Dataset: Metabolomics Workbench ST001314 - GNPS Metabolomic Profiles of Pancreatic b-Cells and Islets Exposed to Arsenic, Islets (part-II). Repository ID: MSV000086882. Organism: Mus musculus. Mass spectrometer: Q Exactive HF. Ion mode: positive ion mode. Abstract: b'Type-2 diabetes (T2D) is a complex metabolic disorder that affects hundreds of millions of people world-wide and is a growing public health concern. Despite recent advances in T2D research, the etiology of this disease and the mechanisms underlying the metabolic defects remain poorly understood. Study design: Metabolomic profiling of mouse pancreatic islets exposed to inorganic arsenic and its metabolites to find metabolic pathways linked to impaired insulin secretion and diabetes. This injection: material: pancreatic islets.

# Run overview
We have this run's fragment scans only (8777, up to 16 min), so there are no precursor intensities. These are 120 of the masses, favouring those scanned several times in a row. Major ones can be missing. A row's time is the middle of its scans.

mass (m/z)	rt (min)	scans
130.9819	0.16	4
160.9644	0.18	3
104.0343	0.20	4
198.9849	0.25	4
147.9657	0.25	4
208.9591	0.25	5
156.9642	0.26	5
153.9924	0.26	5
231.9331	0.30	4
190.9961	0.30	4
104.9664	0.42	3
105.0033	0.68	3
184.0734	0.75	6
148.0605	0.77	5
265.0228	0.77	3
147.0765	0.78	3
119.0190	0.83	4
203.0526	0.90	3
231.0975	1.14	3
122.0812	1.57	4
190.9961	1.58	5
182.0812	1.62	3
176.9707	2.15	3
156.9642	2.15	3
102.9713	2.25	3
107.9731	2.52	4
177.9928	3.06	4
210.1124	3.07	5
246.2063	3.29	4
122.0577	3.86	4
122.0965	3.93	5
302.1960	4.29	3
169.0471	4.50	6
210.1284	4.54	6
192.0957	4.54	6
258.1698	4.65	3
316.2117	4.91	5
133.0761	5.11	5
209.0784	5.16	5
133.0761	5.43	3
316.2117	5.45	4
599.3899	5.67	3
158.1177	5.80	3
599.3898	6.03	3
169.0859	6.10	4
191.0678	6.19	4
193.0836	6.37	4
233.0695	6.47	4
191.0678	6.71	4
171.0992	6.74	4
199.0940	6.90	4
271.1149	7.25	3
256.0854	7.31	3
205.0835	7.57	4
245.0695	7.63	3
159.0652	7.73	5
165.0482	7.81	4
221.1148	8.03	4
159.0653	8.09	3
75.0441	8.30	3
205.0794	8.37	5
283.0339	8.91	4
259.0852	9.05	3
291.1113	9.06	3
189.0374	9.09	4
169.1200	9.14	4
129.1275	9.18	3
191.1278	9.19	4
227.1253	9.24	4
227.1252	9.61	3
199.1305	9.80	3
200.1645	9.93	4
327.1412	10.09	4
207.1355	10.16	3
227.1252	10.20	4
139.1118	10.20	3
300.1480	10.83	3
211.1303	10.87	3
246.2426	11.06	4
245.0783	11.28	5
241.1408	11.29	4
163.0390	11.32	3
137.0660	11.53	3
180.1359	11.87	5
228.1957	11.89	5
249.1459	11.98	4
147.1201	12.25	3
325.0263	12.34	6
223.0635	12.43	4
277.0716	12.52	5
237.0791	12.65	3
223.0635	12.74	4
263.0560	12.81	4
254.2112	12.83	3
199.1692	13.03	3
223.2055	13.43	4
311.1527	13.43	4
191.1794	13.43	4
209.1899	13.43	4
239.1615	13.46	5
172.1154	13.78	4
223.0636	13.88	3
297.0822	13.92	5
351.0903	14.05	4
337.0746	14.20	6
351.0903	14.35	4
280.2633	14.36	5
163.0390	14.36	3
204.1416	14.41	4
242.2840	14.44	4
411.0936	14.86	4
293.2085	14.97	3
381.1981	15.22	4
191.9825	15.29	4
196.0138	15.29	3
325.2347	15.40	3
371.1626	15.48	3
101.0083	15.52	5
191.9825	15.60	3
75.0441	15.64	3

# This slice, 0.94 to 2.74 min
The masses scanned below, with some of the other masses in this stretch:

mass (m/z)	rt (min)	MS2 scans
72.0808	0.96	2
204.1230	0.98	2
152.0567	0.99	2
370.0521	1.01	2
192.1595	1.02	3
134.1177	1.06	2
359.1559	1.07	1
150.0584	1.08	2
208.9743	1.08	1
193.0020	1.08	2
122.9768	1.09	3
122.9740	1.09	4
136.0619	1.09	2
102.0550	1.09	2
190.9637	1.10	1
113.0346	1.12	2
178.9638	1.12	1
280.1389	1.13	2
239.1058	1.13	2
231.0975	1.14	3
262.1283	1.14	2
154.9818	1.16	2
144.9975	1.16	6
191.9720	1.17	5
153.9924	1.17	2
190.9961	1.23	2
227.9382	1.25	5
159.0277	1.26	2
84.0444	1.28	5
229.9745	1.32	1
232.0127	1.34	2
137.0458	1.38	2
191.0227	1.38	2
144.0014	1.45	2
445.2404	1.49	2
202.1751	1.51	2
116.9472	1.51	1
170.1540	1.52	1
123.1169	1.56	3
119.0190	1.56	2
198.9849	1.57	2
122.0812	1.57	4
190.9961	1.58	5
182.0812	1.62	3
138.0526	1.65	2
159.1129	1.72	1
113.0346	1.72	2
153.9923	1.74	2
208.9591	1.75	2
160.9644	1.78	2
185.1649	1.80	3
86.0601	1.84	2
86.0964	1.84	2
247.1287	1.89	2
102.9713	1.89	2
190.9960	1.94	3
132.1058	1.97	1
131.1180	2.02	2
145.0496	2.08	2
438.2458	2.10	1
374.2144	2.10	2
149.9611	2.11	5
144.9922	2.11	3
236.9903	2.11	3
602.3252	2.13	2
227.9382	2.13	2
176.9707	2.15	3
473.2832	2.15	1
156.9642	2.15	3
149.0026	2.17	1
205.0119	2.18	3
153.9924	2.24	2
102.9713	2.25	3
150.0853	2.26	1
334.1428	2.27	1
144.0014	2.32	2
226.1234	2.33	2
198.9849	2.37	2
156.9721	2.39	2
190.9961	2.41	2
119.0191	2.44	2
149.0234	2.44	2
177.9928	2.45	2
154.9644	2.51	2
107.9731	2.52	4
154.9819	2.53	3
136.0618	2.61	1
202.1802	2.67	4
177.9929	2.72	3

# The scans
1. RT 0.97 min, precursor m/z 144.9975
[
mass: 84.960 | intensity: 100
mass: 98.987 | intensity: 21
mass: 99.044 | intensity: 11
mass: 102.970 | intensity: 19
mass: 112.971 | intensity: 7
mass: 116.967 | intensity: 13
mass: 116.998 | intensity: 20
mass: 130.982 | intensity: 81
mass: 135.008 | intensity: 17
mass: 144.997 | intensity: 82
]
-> Likely inorganic or metal-containing ion. Estimated probability 0.80.

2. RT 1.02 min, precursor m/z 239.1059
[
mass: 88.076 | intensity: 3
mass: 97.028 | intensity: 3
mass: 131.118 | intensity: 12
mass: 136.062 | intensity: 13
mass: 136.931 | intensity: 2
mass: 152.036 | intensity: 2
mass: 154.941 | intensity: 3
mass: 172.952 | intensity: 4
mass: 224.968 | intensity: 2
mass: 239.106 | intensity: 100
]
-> Ion formula C8H19N2O4S+; adduct and structure open.

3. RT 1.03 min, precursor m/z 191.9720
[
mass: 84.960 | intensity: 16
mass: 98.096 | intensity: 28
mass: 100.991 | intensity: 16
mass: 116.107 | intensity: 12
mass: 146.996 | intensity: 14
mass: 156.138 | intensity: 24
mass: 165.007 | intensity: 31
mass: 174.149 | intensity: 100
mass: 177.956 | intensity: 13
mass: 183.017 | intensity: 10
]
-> Likely inorganic or metal-containing ion. A better scan would help confirm this. Estimated probability 0.78.

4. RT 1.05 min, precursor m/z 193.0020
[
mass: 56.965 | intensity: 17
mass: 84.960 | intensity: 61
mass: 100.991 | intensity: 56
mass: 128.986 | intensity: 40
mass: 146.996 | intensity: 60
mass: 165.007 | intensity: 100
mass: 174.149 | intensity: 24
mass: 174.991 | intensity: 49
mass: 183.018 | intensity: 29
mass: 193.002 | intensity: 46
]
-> Likely calcium adduct ion: CaC4H9O6+. Estimated probability 0.97.

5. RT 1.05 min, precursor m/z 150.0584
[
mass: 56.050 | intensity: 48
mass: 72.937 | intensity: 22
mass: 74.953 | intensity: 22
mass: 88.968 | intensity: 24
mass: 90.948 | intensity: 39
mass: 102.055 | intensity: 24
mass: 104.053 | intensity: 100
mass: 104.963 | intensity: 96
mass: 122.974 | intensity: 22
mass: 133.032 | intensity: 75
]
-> Tentatively Methionine, CSCCC(N)C(=O)O (C5H11NO2S, [M+H]+).

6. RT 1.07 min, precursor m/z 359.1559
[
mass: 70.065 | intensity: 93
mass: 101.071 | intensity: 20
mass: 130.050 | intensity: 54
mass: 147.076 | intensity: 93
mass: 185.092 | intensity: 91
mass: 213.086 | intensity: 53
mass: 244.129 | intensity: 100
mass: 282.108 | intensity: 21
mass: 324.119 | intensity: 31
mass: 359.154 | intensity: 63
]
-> [M+H]+ of C14H22N4O7; a weak lead is Asp-Pro-Gln, NC(=O)CCC(NC(=O)C1CCCN1C(=O)C(N)CC(=O)O)C(=O)O or something close to it. Estimated probability 0.64.
Assigned peaks: 70.065 C4H8N+; 101.071 C4H9N2O+; 130.050 C5H8NO3+; 147.076 C5H11N2O3+; 185.092 C8H13N2O3+ (C6H10N2O4 lost); 213.086 C9H13N2O4+ (C5H10N2O3 lost); 244.129 C10H18N3O4+ (C4H5NO3 lost); 282.108 C12H16N3O5+ (C2H7NO2 lost); 324.119 C14H18N3O6+ (H2O + NH3 lost); 359.154 C14H23N4O7+ (precursor)

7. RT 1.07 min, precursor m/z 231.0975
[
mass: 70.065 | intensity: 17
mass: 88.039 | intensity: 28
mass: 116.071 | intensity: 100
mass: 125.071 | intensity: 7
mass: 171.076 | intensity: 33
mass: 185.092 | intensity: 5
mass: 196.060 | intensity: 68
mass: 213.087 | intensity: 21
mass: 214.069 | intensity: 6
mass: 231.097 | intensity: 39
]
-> Likely Aspartyl-proline, NC(CC(=O)O)C(=O)N1CCCC1C(=O)O or a close isomer (C9H14N2O5, [M+H]+). Estimated probability 0.71.
Assigned peaks: 70.065 C4H8N+ (C5H7NO5 lost); 88.039 C3H6NO2+ (C6H9NO3 lost); 116.071 C5H10NO2+ (C4H5NO3 lost); 125.071 C6H9N2O+ (C3H6O4 lost); 171.076 C7H11N2O3+ (C2H4O2 lost); 185.092 C8H13N2O3+ (CH2O2 lost); 196.060 C9H10NO4+ (H2O + NH3 lost); 213.087 C9H13N2O4+ (H2O lost); 231.097 C9H15N2O5+ (precursor)

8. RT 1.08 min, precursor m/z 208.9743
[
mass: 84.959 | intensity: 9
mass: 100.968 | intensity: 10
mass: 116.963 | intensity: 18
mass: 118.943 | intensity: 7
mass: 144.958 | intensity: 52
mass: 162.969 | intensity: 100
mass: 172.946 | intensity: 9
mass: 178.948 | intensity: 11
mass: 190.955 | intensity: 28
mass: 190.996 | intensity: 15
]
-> Likely iron adduct ion: FeC5H8NO3Na+. Estimated probability 0.85.

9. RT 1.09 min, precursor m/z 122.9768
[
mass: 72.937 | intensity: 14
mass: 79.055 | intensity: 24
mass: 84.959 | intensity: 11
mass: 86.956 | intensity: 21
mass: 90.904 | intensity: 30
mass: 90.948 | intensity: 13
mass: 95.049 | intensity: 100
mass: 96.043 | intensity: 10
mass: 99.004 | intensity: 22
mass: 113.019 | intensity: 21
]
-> Precursor loses 2 H2O to 86.956.

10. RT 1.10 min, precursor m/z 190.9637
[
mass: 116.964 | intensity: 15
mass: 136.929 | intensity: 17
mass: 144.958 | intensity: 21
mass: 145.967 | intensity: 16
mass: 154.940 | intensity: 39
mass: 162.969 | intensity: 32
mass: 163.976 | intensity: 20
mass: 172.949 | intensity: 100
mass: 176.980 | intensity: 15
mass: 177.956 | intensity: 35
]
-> Likely inorganic or metal-containing ion. Estimated probability 0.80.

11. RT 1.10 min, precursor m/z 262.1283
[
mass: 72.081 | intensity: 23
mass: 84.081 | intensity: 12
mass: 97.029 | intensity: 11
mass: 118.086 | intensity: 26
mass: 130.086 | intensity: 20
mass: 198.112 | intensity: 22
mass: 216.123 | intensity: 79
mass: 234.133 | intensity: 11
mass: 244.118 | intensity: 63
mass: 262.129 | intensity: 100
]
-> Ion formula C11H20NO6+; adduct and structure open. Estimated probability 1.00. Class: Carboxylic acids and derivatives.
Assigned peaks: 72.081 C4H10N+ (C7H10O6 lost); 84.081 C5H10N+ (C6H10O6 lost); 97.029 C5H5O2+ (C6H15NO4 lost); 118.086 C5H12NO2+ (C6H8O4 lost); 130.086 C6H12NO2+ (C5H8O4 lost); 198.112 C10H16NO3+ (CH2O2 + H2O lost); 216.123 C10H18NO4+ (CH2O2 lost); 234.133 C10H20NO5+ (CO lost); 244.118 C11H18NO5+ (H2O lost); 262.129 C11H20NO6+ (precursor)

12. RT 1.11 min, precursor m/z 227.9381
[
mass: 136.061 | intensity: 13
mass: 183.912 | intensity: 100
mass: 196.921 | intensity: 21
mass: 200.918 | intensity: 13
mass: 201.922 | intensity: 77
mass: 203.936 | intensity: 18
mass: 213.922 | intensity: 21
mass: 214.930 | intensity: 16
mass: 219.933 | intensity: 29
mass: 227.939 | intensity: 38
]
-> Likely inorganic or metal-containing ion. Estimated probability 0.80.

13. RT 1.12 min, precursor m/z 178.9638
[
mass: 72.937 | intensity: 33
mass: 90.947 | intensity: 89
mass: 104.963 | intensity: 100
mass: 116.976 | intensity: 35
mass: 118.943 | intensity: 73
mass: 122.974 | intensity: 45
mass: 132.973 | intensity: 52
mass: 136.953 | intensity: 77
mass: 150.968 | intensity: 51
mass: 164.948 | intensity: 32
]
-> Likely inorganic or metal-containing ion. Estimated probability 0.80.

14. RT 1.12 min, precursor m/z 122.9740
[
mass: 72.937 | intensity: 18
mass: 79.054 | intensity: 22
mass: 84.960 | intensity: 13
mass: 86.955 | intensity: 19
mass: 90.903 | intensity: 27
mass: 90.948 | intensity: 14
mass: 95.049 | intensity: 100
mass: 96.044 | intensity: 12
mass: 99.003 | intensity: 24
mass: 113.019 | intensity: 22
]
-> Precursor loses CH4O to 90.948.

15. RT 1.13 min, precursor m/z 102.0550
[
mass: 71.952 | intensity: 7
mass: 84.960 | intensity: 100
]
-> Ion formula C4H8NO2+; adduct and structure open. Some main peaks are unassigned, so the spectrum may be mixed.

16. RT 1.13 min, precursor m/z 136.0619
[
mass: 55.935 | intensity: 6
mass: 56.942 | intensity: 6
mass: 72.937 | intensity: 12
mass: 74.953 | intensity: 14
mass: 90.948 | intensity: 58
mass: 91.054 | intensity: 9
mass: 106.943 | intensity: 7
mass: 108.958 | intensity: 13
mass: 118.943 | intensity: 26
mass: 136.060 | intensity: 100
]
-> Likely inorganic or metal-containing ion. Estimated probability 0.80.

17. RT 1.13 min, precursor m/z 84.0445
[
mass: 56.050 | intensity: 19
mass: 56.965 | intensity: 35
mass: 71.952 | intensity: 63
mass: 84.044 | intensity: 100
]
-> Ion formula C4H6NO+; adduct and structure open. This ion alone may not settle the call.

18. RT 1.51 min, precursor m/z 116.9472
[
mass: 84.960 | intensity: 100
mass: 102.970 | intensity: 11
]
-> Likely inorganic or metal-containing ion. Estimated probability 0.80.

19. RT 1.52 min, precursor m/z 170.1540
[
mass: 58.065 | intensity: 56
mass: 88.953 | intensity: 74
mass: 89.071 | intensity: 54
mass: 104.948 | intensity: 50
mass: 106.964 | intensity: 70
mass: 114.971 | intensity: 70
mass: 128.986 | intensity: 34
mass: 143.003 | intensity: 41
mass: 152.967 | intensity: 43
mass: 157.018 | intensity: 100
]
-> Tentative composition C10H20NO+. Some main peaks are unassigned, so the spectrum may be mixed.

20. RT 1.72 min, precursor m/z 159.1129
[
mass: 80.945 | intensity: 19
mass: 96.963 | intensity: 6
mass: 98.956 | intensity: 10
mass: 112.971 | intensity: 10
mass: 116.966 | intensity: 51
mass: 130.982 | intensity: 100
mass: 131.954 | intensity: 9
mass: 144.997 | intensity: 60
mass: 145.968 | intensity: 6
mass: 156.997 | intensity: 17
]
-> Tentative composition C7H15N2O2+. This spectrum alone may not be enough to confirm it.

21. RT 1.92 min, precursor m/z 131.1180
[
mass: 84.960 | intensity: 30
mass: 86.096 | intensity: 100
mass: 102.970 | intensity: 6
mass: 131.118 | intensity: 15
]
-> C6H15N2O+; most likely C6H14N2O as [M+H]+. No structure assigned. Estimated probability 0.96.
Assigned peaks: 86.096 C5H12N+ (CH3NO lost); 131.118 C6H15N2O+ (precursor)
Chance of each structure for C6H14N2O [M+H]+: isoleucinamide, CCC(C)C(N)C(N)=O: 0.13; CC(C)CC(N)C(N)=O: 0.06; 2-[ethyl(methyl)amino]propanamide, CCN(C)C(C)C(N)=O: 0.04; other: 0.77

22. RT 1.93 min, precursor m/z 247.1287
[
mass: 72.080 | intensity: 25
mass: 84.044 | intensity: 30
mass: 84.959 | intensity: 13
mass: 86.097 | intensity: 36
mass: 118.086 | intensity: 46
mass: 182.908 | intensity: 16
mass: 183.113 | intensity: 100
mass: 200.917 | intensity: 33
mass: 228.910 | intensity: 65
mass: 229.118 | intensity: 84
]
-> C10H19N2O5+; most likely C10H18N2O5 as [M+H]+. No structure assigned. Estimated probability 0.99. Class: Carboxylic acids and derivatives.
Assigned peaks: 72.080 C4H10N+ (C6H9NO5 lost); 84.044 C4H6NO+ (C6H13NO4 lost); 86.097 C5H12N+ (C5H7NO5 lost); 118.086 C5H12NO2+ (C5H7NO3 lost); 183.113 C9H15N2O2+ (CH2O2 + H2O lost); 229.118 C10H17N2O4+ (H2O lost)
Chance of each structure for C10H18N2O5 [M+H]+: H-glu-val-oh, CC(C)C(NC(=O)C(N)CCC(=O)O)C(=O)O: 0.34; other: 0.66

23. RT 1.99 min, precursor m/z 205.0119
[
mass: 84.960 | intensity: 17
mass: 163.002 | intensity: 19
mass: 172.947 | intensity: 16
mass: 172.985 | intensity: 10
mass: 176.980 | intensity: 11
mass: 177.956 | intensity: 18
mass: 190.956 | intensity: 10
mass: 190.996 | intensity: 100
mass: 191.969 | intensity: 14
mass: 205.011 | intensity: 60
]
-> Likely inorganic or metal-containing ion. Estimated probability 0.80.

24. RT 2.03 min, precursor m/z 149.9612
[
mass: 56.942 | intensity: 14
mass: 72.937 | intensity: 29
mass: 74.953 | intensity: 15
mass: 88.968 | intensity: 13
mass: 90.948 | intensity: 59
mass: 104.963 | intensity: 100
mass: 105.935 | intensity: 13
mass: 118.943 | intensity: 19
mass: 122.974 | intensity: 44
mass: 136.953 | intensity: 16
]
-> Likely inorganic or metal-containing ion. Estimated probability 0.80.

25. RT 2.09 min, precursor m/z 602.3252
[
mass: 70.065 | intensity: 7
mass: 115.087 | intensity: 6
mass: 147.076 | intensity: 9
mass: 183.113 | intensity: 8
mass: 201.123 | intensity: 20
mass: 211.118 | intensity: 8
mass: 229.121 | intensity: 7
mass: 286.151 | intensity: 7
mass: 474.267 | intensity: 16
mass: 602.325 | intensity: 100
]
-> [M+H]+ of C24H43N9O9; a weak lead is CC(NC(=O)C(NC(=O)C(N)CCC(=O)O)C(C)C)C(=O)NC(CCCN=C(N)N)C(=O)NC(CCC(N)=O)C(=O)O or something close to it. Estimated probability 0.51.
Assigned peaks: 70.065 C4H8N+; 115.087 C5H11N2O+; 147.076 C5H11N2O3+; 183.113 C9H15N2O2+; 201.123 C9H17N2O3+; 211.118 C8H19O6+; 229.121 C13H15N3O+•; 286.151 C11H20N5O4+; 474.267 C19H36N7O7+ (C5H8N2O2 lost); 602.325 C24H44N9O9+ (precursor)

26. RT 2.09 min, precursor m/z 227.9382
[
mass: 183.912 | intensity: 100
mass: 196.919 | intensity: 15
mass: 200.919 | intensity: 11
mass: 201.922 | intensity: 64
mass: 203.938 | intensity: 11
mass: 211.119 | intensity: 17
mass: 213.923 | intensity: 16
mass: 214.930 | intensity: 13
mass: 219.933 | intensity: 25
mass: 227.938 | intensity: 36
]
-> Likely inorganic or metal-containing ion. Estimated probability 0.80.

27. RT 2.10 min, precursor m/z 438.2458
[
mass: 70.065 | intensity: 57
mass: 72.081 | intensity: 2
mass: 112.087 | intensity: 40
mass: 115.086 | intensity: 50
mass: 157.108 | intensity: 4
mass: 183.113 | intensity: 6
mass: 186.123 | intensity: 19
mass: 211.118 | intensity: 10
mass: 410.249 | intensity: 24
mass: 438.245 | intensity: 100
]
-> Tentative composition C19H32N7O5+. Estimated probability 0.51.
Assigned peaks: 70.065 C4H8N+; 72.081 C4H10N+; 112.087 C5H10N3+; 115.086 C5H11N2O+; 157.108 C6H13N4O+; 183.113 C9H15N2O2+; 186.123 C8H16N3O2+; 211.118 C9H15N4O2+; 438.245 C19H32N7O5+ (precursor)

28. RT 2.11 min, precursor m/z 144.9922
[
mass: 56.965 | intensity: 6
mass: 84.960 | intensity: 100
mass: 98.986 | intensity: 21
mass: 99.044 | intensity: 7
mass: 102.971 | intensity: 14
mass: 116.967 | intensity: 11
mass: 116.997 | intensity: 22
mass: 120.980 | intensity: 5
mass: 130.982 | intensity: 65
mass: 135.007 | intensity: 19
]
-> Likely inorganic or metal-containing ion. Estimated probability 0.80.

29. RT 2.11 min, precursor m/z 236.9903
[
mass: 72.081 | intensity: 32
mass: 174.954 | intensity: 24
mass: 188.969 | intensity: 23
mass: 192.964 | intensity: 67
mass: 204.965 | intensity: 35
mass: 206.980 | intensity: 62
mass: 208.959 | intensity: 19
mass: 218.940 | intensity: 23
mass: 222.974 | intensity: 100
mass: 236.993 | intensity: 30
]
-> Likely inorganic or metal-containing ion. Estimated probability 0.80.

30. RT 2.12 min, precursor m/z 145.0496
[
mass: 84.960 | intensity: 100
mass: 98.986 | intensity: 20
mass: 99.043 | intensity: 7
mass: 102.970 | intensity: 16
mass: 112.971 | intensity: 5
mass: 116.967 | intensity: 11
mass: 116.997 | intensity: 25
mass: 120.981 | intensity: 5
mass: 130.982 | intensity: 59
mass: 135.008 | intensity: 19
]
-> Tentative composition C6H9O4+. Some main peaks are unassigned, so the spectrum may be mixed.

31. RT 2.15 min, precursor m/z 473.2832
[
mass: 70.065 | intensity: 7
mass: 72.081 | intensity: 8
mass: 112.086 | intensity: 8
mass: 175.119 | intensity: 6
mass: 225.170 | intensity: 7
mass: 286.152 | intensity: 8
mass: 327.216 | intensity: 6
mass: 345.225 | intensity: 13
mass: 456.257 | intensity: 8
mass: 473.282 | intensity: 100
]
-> C19H37N8O6+; most likely C19H36N8O6 as [M+H]+. No structure assigned. Estimated probability 0.98.
Assigned peaks: 70.065 C4H8N+; 72.081 C4H10N+; 112.086 C5H10N3+; 175.119 C6H15N4O2+; 225.170 C11H21N4O+; 286.152 C13H22N2O5+•; 345.225 C14H29N6O4+ (C5H8N2O2 lost); 456.257 C19H34N7O6+ (NH3 lost); 473.282 C19H37N8O6+ (precursor)
Chance of each structure for C19H36N8O6 [M+H]+: CC(NC(=O)C(N)C(C)C)C(=O)NC(CCCNC(=N)N)C(=O)NC(CCC(N)=O)C(=O)O (in silico): 0.11; other: 0.89

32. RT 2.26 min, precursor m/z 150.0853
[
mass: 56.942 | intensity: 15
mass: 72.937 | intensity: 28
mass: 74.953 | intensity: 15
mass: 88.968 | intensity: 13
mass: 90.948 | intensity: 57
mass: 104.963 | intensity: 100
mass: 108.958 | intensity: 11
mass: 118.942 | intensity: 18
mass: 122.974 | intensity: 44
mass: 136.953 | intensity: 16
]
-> Likely inorganic or metal-containing ion. Estimated probability 0.80.

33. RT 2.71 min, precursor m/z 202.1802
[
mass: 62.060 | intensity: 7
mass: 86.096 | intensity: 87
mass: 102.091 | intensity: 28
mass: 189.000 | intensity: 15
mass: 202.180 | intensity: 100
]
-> Tentatively 4-Hydroxy-1-(2-hydroxyethyl)-2,2,6,6-tetramethylpiperidine, CC1(C)CC(O)CC(C)(C)N1CCO (C11H23NO2, [M+H]+). Estimated probability 0.61.
Assigned peaks: 62.060 C2H8NO+ (C9H16O lost); 86.096 C5H12N+ (C6H12O2 lost); 102.091 C5H12NO+ (C6H12O lost); 202.180 C11H24NO2+ (precursor)
Chance of each structure for C11H23NO2 [M+H]+: 4-Hydroxy-1-(2-hydroxyethyl)-2,2,6,6-tetramethylpiperidine, CC1(C)CC(O)CC(C)(C)N1CCO: 0.61; 2,2-diethyl-1-hydroxy-6,6-dimethylpiperidin-4-ol, CCC1(CC)CC(O)CC(C)(C)N1O: 0.04; 1-ethoxy-2,2,6,6-tetramethylpiperidin-4-ol, CCON1C(C)(C)CC(O)CC1(C)C: 0.03; 1-(1-hydroxyethyl)-2,2,6,6-tetramethylpiperidin-4-ol, CC(O)N1C(C)(C)CC(O)CC1(C)C: 0.03; 1-hydroxy-2,2,6-trimethyl-6-propylpiperidin-4-ol, CCCC1(C)CC(O)CC(C)(C)N1O: 0.03; other: 0.26

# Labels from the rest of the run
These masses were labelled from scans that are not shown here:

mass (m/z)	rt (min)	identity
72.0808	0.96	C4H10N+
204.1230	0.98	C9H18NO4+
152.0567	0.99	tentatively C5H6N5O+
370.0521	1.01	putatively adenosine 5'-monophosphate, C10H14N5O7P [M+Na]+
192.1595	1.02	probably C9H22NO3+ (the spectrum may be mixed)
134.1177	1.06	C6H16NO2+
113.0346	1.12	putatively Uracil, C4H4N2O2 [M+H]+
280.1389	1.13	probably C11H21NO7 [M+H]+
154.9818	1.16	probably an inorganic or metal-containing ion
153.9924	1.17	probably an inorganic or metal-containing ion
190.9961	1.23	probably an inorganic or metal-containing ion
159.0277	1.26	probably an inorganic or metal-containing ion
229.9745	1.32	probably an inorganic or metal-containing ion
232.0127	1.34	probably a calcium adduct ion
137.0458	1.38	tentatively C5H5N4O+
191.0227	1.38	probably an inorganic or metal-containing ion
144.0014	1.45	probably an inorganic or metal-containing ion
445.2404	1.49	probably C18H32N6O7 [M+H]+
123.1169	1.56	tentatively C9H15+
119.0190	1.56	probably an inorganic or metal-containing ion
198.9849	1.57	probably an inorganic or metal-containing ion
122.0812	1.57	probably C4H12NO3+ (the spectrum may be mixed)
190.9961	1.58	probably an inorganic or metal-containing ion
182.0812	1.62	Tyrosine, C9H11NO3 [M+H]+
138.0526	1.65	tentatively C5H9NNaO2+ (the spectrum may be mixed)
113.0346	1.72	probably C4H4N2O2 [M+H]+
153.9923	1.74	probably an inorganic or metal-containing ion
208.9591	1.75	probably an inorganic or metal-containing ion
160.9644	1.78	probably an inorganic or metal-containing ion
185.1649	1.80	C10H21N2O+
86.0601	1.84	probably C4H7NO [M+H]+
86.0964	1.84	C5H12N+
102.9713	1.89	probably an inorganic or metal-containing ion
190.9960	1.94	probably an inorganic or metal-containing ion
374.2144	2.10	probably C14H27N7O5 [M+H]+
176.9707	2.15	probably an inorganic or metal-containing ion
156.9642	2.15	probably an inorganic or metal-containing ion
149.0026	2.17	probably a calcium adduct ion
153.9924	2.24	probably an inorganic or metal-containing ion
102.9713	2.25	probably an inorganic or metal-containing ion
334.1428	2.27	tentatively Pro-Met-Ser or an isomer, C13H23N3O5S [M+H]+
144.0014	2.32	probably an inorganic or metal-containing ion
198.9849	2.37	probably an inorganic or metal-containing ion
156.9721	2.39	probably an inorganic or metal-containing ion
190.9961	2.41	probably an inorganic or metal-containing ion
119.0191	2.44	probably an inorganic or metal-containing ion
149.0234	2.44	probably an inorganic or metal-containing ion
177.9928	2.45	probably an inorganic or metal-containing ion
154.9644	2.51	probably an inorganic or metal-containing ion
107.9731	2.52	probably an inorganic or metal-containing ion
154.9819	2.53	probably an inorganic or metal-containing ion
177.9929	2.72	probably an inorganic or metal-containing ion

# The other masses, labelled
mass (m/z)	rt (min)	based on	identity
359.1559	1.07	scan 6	tentatively Asp-Pro-Gln or an isomer, C14H22N4O7 [M+H]+
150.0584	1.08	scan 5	tentatively Methionine, C5H11NO2S [M+H]+
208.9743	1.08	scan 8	probably an iron adduct ion
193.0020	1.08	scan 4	probably a calcium adduct ion
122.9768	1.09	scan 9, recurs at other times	no label (perhaps background, or a peak's tail)
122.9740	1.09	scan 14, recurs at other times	no label (perhaps background, or a peak's tail)
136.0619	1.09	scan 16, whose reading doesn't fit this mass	no label
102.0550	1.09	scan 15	probably C4H8NO2+ (the spectrum may be mixed)
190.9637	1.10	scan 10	probably an inorganic or metal-containing ion
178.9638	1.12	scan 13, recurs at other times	probably an inorganic or metal-containing ion (perhaps background, or a peak's tail)
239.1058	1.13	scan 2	probably C8H19N2O4S+
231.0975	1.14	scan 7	likely Aspartyl-proline or an isomer, C9H14N2O5 [M+H]+
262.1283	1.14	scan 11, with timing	probably [M+H-H2O]+ of the molecule that gives 280.1389 (C11H21NO7)
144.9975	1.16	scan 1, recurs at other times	probably an inorganic or metal-containing ion (perhaps background, or a peak's tail)
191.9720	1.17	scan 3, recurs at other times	probably an inorganic or metal-containing ion (perhaps background, or a peak's tail)
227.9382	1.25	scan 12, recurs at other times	probably an inorganic or metal-containing ion (perhaps background, or a peak's tail)
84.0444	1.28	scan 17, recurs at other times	probably C4H6NO+ (perhaps background, or a peak's tail)
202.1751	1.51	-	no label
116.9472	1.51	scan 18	probably an inorganic or metal-containing ion
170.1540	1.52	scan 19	tentatively C10H20NO+ (the spectrum may be mixed)
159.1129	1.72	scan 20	tentatively C7H15N2O2+
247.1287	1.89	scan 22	probably C10H18N2O5 [M+H]+
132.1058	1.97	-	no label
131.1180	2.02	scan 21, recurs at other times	probably C6H14N2O [M+H]+ (perhaps background, or a peak's tail)
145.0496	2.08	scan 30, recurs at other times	tentatively C6H9O4+ (the spectrum may be mixed) (perhaps background, or a peak's tail)
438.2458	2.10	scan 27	tentatively C19H32N7O5+
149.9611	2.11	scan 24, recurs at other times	probably an inorganic or metal-containing ion (perhaps background, or a peak's tail)
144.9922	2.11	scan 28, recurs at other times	probably an inorganic or metal-containing ion (perhaps background, or a peak's tail)
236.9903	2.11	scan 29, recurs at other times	probably an inorganic or metal-containing ion (perhaps background, or a peak's tail)
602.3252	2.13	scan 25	tentatively CC(NC(=O)C(NC(=O)C(N)CCC(=O)O)C(C)C)C(=O)NC(CCCN=C(N)N)C(=O)NC(CCC(N)=O)C(=O)O or an isomer, C24H43N9O9 [M+H]+
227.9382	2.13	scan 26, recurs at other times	probably an inorganic or metal-containing ion (perhaps background, or a peak's tail)
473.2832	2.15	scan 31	probably C19H36N8O6 [M+H]+
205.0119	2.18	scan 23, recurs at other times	probably an inorganic or metal-containing ion (perhaps background, or a peak's tail)
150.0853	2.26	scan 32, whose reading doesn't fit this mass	no label
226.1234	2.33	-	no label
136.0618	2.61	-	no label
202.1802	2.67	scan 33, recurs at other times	tentatively 4-Hydroxy-1-(2-hydroxyethyl)-2,2,6,6-tetramethylpiperidine, C11H23NO2 [M+H]+, usually a lab contaminant (perhaps background, or a peak's tail)

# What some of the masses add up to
- At 1.13 min, 2 masses probably come from one molecule, C11H21NO7: 280.1389 [M+H]+ and 262.1283 [M+H-H2O]+.